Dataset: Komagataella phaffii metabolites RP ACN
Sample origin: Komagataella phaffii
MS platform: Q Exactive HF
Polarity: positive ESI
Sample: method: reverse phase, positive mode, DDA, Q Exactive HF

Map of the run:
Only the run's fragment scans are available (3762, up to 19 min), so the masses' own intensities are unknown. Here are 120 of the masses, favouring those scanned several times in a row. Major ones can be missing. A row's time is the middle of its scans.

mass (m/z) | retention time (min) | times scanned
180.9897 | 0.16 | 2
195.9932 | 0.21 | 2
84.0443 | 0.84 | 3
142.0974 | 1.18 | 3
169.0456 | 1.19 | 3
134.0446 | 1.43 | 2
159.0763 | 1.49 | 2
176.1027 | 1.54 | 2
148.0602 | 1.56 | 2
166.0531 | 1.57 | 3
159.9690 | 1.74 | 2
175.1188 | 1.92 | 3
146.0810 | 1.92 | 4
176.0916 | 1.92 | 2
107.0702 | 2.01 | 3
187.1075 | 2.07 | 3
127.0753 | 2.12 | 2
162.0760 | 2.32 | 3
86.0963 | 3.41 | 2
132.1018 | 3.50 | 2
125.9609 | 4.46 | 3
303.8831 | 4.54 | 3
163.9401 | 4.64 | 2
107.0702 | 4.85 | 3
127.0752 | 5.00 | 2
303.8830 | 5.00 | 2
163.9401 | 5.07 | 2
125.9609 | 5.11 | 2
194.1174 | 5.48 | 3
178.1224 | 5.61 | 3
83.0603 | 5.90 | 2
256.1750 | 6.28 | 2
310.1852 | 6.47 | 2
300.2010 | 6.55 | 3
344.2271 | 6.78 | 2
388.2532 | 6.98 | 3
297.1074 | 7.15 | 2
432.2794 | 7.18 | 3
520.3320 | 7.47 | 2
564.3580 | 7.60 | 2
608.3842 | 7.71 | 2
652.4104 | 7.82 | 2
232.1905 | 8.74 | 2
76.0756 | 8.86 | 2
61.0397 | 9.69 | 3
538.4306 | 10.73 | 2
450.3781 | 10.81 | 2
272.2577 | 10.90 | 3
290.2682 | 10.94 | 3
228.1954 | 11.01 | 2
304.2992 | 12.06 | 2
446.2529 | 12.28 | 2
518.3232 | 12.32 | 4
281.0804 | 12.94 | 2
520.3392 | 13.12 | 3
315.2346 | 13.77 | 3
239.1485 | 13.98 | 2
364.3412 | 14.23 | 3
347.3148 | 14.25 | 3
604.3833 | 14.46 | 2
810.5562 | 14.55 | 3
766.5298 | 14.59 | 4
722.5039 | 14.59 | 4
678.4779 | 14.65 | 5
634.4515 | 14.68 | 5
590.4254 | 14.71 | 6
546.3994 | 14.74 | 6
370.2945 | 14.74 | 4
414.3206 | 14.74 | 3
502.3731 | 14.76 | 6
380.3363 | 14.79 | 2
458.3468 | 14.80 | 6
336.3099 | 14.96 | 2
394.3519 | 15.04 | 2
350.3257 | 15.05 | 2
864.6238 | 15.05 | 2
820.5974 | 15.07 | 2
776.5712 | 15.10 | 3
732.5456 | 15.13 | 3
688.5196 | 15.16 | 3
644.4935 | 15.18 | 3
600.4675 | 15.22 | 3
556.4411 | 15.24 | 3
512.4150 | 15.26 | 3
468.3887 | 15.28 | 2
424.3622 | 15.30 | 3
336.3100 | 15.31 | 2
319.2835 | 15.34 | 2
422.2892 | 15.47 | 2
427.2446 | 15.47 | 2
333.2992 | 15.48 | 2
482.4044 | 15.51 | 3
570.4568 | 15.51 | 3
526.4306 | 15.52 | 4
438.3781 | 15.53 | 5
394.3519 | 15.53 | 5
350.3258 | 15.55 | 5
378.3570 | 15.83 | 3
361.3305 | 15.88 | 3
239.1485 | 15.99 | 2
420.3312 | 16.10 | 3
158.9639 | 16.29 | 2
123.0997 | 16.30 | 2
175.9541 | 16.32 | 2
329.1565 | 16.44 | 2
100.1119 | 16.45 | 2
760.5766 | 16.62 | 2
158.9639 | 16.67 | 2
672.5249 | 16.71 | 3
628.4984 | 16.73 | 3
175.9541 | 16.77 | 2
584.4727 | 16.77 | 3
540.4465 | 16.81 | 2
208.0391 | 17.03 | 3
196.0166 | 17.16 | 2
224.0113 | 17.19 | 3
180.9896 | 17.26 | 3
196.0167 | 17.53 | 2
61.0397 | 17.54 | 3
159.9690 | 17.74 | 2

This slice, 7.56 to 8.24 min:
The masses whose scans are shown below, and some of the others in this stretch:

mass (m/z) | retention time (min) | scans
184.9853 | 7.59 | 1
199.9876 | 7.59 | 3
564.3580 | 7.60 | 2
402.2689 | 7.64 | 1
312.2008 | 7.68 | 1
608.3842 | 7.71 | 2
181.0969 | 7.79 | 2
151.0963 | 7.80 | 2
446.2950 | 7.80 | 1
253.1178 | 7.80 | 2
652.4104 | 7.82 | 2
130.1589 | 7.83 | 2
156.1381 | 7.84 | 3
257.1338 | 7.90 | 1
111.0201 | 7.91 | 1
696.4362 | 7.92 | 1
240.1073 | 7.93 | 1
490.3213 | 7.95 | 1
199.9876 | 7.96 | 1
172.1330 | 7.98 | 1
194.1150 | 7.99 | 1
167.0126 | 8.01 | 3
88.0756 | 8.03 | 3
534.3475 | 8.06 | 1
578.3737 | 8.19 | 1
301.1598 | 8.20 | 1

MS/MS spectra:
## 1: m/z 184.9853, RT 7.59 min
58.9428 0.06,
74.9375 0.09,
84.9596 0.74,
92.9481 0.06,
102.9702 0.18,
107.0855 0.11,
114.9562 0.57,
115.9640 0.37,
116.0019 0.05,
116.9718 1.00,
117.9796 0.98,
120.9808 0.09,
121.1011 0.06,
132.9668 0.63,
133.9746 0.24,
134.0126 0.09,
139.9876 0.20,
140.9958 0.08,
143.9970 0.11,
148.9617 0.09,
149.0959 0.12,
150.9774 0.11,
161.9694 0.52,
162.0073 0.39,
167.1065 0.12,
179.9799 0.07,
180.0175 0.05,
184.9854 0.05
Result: Reads as inorganic or metal-containing ion.

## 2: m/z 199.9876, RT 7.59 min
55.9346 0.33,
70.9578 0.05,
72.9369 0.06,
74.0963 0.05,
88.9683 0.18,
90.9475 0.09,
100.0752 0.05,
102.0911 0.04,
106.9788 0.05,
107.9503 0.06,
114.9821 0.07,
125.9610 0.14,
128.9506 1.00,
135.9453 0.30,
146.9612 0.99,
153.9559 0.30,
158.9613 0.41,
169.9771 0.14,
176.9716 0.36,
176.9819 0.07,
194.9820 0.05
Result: Reads as inorganic or metal-containing ion.

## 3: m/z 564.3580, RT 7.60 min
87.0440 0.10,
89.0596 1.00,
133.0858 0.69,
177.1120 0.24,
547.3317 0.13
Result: Neutral formula C24H50O13 ([M+NH4]+); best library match dodecaethylene glycol, SMILES C(COCCO)OCCOCCOCCOCCOCCOCCOCCOCCOCCOCCO. Class: Organooxygen compounds.
Peak formulas, by exact mass:
  547.3317 = C24H51O13+ (loss of NH3)
  177.1120 = C8H17O4+ from *CCOCCOCCOCCO
  133.0858 = C6H13O3+ from *CCOCCOCCO
  89.0596 = C4H9O2+ from *CCOCCO
  87.0440 = C4H7O2+

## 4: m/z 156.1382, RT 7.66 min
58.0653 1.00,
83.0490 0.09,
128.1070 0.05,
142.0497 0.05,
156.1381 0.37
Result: Likely Triacetonamine, CC1(C)CC(=O)CC(C)(C)N1 (C9H17NO, [M+H]+).
Peak formulas, by exact mass:
  156.1381 = C9H18NO+ precursor
  128.1070 = C7H14NO+ (loss of C2H4)
  83.0490 = C5H7O+ (loss of C4H11N)
  58.0653 = C3H8N+ (loss of C6H10O)
Candidates for C9H17NO [M+H]+, with the chance of each:
  78% Triacetonamine, CC1(C)CC(=O)CC(C)(C)N1
  22% other

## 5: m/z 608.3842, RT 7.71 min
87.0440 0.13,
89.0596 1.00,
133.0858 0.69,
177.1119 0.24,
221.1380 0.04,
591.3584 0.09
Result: [M+NH4]+ of C26H54O14. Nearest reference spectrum HO-PEG13-OH, OCCOCCOCCOCCOCCOCCOCCOCCOCCOCCOCCOCCOCCO; the fit is partial, so an isomer is as likely.
Peak formulas, by exact mass:
  221.1380 = C10H21O5+
  177.1119 = C8H17O4+
  133.0858 = C6H13O3+
  89.0596 = C4H9O2+
  87.0440 = C4H7O2+

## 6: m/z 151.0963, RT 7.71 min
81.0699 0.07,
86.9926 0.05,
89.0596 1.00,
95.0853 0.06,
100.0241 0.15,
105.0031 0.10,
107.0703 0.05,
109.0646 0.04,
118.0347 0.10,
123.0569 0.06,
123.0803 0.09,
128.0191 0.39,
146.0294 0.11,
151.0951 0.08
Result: C6H15O4+; most likely C6H14O4 as [M+H]+. No structure assigned. Likely class: Organooxygen compounds.
Peak formulas, by exact mass:
  151.0951 = C6H15O4+ precursor
  107.0703 = C4H11O3+ (loss of C2H4O)
  89.0596 = C4H9O2+ (loss of C2H6O2)
Candidates for C6H14O4 [M+H]+, with the chance of each:
  58% Triethylene glycol, OCCOCCOCCO
  42% other

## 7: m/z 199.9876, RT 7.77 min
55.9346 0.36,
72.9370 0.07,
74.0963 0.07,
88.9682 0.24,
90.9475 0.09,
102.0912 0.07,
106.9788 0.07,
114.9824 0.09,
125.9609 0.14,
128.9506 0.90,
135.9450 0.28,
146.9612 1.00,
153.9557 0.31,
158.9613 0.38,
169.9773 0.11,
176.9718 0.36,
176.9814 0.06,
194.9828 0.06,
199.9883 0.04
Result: Reads as inorganic or metal-containing ion.

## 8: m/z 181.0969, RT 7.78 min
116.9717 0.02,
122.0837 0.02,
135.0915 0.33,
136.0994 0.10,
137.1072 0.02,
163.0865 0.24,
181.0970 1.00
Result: The ion is C9H13N2O2+.
Peak formulas, by exact mass:
  181.0970 = C9H13N2O2+ precursor
  163.0865 = C9H11N2O+ (loss of H2O)
  137.1072 = C8H13N2+ (loss of CO2)
  136.0994 = C8H12N2+•
  135.0915 = C8H11N2+ (loss of CH2O2)

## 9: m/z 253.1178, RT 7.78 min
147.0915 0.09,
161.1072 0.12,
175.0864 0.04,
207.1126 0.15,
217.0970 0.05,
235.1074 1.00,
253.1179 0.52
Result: C12H17N2O4+; most likely C12H16N2O4 as [M+H]+. No structure assigned.
Peak formulas, by exact mass:
  253.1179 = C12H17N2O4+ precursor
  235.1074 = C12H15N2O3+ (loss of H2O)
  217.0970 = C12H13N2O2+ (loss of 2 H2O)
  207.1126 = C11H15N2O2+ (loss of CH2O2)
  175.0864 = C10H11N2O+ (loss of C2H6O3)
  161.1072 = C10H13N2+ (loss of C2H4O4)
  147.0915 = C9H11N2+ (loss of C3H6O4)
Candidates for C12H16N2O4 [M+H]+, with the chance of each:
  32% 3-ethyl-2,5-pyrazinedipropanoic acid, CCc1nc(CCC(=O)O)cnc1CCC(=O)O
  13% Cc1nc(CCC(=O)O)c(C)nc1CCC(=O)O
  5% OCC1Cc2nc3c(nc2CO1)C(CO)OCC3
  50% other

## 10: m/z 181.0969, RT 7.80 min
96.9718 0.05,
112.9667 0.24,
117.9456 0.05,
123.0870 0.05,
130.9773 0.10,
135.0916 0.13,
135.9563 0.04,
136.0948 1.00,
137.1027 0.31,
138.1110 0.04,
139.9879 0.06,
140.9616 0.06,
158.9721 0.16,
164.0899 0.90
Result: Ion formula probably C9H13N2O2+. Much of the strong signal is not assigned to this ion.

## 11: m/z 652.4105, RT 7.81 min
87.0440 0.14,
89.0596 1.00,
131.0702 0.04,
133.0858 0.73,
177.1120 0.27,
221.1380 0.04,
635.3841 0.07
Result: Level 3: C28H58O15 | [M+NH4]+ | HO-PEG14-OH or isomer | O(CCOCCO)CCOCCOCCOCCOCCOCCOCCOCCOCCOCCOCCOCCO.
Peak formulas, by exact mass:
  221.1380 = C10H21O5+
  177.1120 = C8H17O4+
  133.0858 = C6H13O3+
  131.0702 = C6H11O3+
  89.0596 = C4H9O2+
  87.0440 = C4H7O2+

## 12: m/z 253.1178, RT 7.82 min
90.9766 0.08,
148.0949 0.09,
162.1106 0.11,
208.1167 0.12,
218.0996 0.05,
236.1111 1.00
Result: The ion is C12H17N2O4+. A better scan would help confirm this. Much of the strong signal is not assigned to this ion.

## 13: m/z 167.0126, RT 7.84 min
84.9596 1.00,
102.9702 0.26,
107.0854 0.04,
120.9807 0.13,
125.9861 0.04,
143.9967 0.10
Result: Reads as inorganic or metal-containing ion.

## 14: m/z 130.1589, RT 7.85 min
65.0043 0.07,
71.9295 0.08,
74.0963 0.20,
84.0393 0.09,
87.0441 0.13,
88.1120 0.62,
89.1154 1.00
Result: The ion is C8H20N+. Much of the strong signal is not assigned to this ion.

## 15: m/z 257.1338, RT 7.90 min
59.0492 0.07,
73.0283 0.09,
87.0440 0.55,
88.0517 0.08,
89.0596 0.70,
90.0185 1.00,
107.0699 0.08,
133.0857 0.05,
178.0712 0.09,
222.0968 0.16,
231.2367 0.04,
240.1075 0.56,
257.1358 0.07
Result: Ion formula probably C8H21N2O7+.
Peak formulas, by exact mass:
  257.1358 = C8H21N2O7+ precursor
  240.1075 = C8H18NO7+ (loss of NH3)
  222.0968 = C8H16NO6+ (loss of H2O + NH3)
  178.0712 = C6H12NO5+
  133.0857 = C6H13O3+ (loss of C2H8N2O4)
  107.0699 = C4H11O3+ (loss of C4H10N2O4)
  90.0185 = C2H4NO3+
  89.0596 = C4H9O2+ (loss of C4H12N2O5)
  87.0440 = C4H7O2+
  73.0283 = C3H5O2+
  59.0492 = C3H7O+ (loss of C5H14N2O6)

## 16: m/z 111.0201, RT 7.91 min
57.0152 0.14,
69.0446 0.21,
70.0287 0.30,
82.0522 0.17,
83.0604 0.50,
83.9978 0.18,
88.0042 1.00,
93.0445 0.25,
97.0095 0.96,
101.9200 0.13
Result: No annotation.

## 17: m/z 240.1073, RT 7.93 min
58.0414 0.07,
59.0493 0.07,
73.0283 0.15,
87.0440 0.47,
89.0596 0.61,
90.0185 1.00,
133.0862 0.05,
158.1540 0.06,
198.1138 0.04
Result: Tentatively 2-[2-[2-(2-hydroxyethoxy)ethoxy]ethoxy]ethyl nitrate, O=[N+]([O-])OCCOCCOCCOCCO (C8H17NO7, [M+H]+).
Peak formulas, by exact mass:
  133.0862 = C6H13O3+ (loss of C2H5NO4)
  90.0185 = C2H4NO3+ (loss of C6H14O4)
  89.0596 = C4H9O2+ (loss of C4H9NO5)
  87.0440 = C4H7O2+ (loss of C4H11NO5)
  73.0283 = C3H5O2+ (loss of C5H13NO5)
  59.0493 = C3H7O+ (loss of C5H11NO6)
Candidates for C8H17NO7 [M+H]+, with the chance of each:
  56% 2-[2-[2-(2-hydroxyethoxy)ethoxy]ethoxy]ethyl nitrate, O=[N+]([O-])OCCOCCOCCOCCO
  44% other

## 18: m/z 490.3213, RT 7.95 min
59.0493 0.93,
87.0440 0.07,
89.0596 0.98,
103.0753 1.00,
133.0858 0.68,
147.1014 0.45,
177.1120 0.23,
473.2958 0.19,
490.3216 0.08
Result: Likely COCCOCCOCCOCCOCCOCCOCCOCCOCCOCCO (C21H44O11, [M+NH4]+). Likely class: Organooxygen compounds.
Peak formulas, by exact mass:
  490.3216 = C21H48NO11+ precursor
  473.2958 = C21H45O11+ (loss of NH3)
  177.1120 = C8H17O4+
  147.1014 = C7H15O3+ from *CCOCCOCCOC
  133.0858 = C6H13O3+
  103.0753 = C5H11O2+ from *CCOCCOC
  89.0596 = C4H9O2+
  87.0440 = C4H7O2+
  59.0493 = C3H7O+
Candidates for C21H44O11 [M+NH4]+, with the chance of each:
  73% COCCOCCOCCOCCOCCOCCOCCOCCOCCOCCO
  27% other

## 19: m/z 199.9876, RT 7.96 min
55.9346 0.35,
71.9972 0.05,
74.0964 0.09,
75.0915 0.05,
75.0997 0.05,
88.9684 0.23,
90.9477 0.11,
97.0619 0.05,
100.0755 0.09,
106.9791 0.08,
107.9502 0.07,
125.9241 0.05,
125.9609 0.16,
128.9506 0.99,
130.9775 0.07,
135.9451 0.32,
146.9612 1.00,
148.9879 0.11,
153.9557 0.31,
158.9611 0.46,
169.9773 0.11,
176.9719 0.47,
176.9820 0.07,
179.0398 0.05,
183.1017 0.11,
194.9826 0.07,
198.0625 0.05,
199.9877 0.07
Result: Reads as inorganic or metal-containing ion.

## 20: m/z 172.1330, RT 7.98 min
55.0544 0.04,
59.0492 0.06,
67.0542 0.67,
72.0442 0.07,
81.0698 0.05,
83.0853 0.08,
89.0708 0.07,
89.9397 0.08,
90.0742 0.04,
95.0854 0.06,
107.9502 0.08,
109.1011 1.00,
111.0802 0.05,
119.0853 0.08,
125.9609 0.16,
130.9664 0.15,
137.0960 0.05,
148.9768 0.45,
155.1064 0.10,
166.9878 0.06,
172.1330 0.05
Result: C9H18NO2+; most likely C9H14O2 as [M+NH4]+. No structure assigned.
Peak formulas, by exact mass:
  172.1330 = C9H18NO2+ precursor
  155.1064 = C9H15O2+ (loss of NH3)
  137.0960 = C9H13O+ (loss of H2O + NH3)
  119.0853 = C9H11+ (loss of 2 H2O + NH3)
  111.0802 = C7H11O+ (loss of C2H7NO)
  109.1011 = C8H13+ (loss of CH5NO2)
  95.0854 = C7H11+ (loss of C2H7NO2)
  83.0853 = C6H11+ (loss of C3H7NO2)
  81.0698 = C6H9+ (loss of C3H9NO2)
  67.0542 = C5H7+ (loss of C4H11NO2)
  59.0492 = C3H7O+ (loss of C6H11NO)
  55.0544 = C4H7+ (loss of C5H11NO2)

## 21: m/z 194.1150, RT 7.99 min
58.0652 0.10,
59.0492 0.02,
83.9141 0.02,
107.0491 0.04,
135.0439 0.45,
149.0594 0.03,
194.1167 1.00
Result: By mass alone: 59.0492 C3H7O+, 58.0652 C3H8N+.

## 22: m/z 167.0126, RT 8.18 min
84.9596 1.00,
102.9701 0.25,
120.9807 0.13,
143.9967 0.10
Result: Reads as inorganic or metal-containing ion.

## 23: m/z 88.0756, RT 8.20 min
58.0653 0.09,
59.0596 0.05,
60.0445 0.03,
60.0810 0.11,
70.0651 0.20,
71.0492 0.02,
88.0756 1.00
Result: The ion is C4H10NO+. A better scan would help confirm this.
Peak formulas, by exact mass:
  88.0756 = C4H10NO+ precursor
  71.0492 = C4H7O+ (loss of NH3)
  70.0651 = C4H8N+ (loss of H2O)
  60.0810 = C3H10N+ (loss of CO)
  60.0445 = C2H6NO+ (loss of C2H4)
  58.0653 = C3H8N+ (loss of CH2O)

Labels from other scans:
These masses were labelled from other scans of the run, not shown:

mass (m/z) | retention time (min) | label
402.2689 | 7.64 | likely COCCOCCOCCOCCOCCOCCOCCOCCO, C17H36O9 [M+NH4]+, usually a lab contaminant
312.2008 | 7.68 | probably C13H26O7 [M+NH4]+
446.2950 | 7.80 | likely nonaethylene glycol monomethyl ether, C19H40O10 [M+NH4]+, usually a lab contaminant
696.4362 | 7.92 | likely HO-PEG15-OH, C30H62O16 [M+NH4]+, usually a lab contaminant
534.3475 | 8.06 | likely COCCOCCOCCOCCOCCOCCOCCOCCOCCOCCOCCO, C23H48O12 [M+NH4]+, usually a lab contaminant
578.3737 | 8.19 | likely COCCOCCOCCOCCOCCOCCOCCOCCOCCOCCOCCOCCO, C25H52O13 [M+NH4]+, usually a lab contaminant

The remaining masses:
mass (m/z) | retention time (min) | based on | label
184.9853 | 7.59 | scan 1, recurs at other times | probably an inorganic or metal-containing ion (perhaps background, or a peak's tail)
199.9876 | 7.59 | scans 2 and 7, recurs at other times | probably an inorganic or metal-containing ion (perhaps background, or a peak's tail)
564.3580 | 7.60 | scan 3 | putatively dodecaethylene glycol, C24H50O13 [M+NH4]+, usually a lab contaminant
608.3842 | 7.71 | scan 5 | tentatively HO-PEG13-OH or an isomer, C26H54O14 [M+NH4]+, usually a lab contaminant
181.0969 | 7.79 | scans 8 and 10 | C9H13N2O2+
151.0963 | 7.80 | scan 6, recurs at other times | probably C6H14O4 [M+H]+ (perhaps background, or a peak's tail)
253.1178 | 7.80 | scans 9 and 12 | probably C12H16N2O4 [M+H]+
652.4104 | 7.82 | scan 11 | tentatively HO-PEG14-OH or an isomer, C28H58O15 [M+NH4]+, usually a lab contaminant
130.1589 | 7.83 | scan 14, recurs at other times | probably C8H20N+ (the spectrum may be mixed) (perhaps background, or a peak's tail)
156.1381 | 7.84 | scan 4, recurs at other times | likely Triacetonamine, C9H17NO [M+H]+, usually a lab contaminant (perhaps background, or a peak's tail)
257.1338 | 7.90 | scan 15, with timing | probably [M+NH4]+ of the molecule that gives 240.1073 (C8H17NO7), usually a lab contaminant
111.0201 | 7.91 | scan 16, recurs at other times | unassigned (perhaps background, or a peak's tail)
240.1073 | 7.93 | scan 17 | tentatively 2-[2-[2-(2-hydroxyethoxy)ethoxy]ethoxy]ethyl nitrate, C8H17NO7 [M+H]+, usually a lab contaminant
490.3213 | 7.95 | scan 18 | likely COCCOCCOCCOCCOCCOCCOCCOCCOCCOCCO, C21H44O11 [M+NH4]+, usually a lab contaminant
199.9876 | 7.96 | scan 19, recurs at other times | probably an inorganic or metal-containing ion (perhaps background, or a peak's tail)
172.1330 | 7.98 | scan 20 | probably C9H14O2 [M+NH4]+
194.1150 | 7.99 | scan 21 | unassigned
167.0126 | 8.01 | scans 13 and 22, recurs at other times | probably an inorganic or metal-containing ion (perhaps background, or a peak's tail)
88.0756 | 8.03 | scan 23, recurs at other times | probably C4H10NO+ (perhaps background, or a peak's tail)
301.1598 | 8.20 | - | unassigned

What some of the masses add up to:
- At 7.93 min, 2 masses probably come from one molecule, tentatively 2-[2-[2-(2-hydroxyethoxy)ethoxy]ethoxy]ethyl nitrate (C8H17NO7), usually a lab contaminant: 240.1073 [M+H]+ and 257.1338 [M+NH4]+.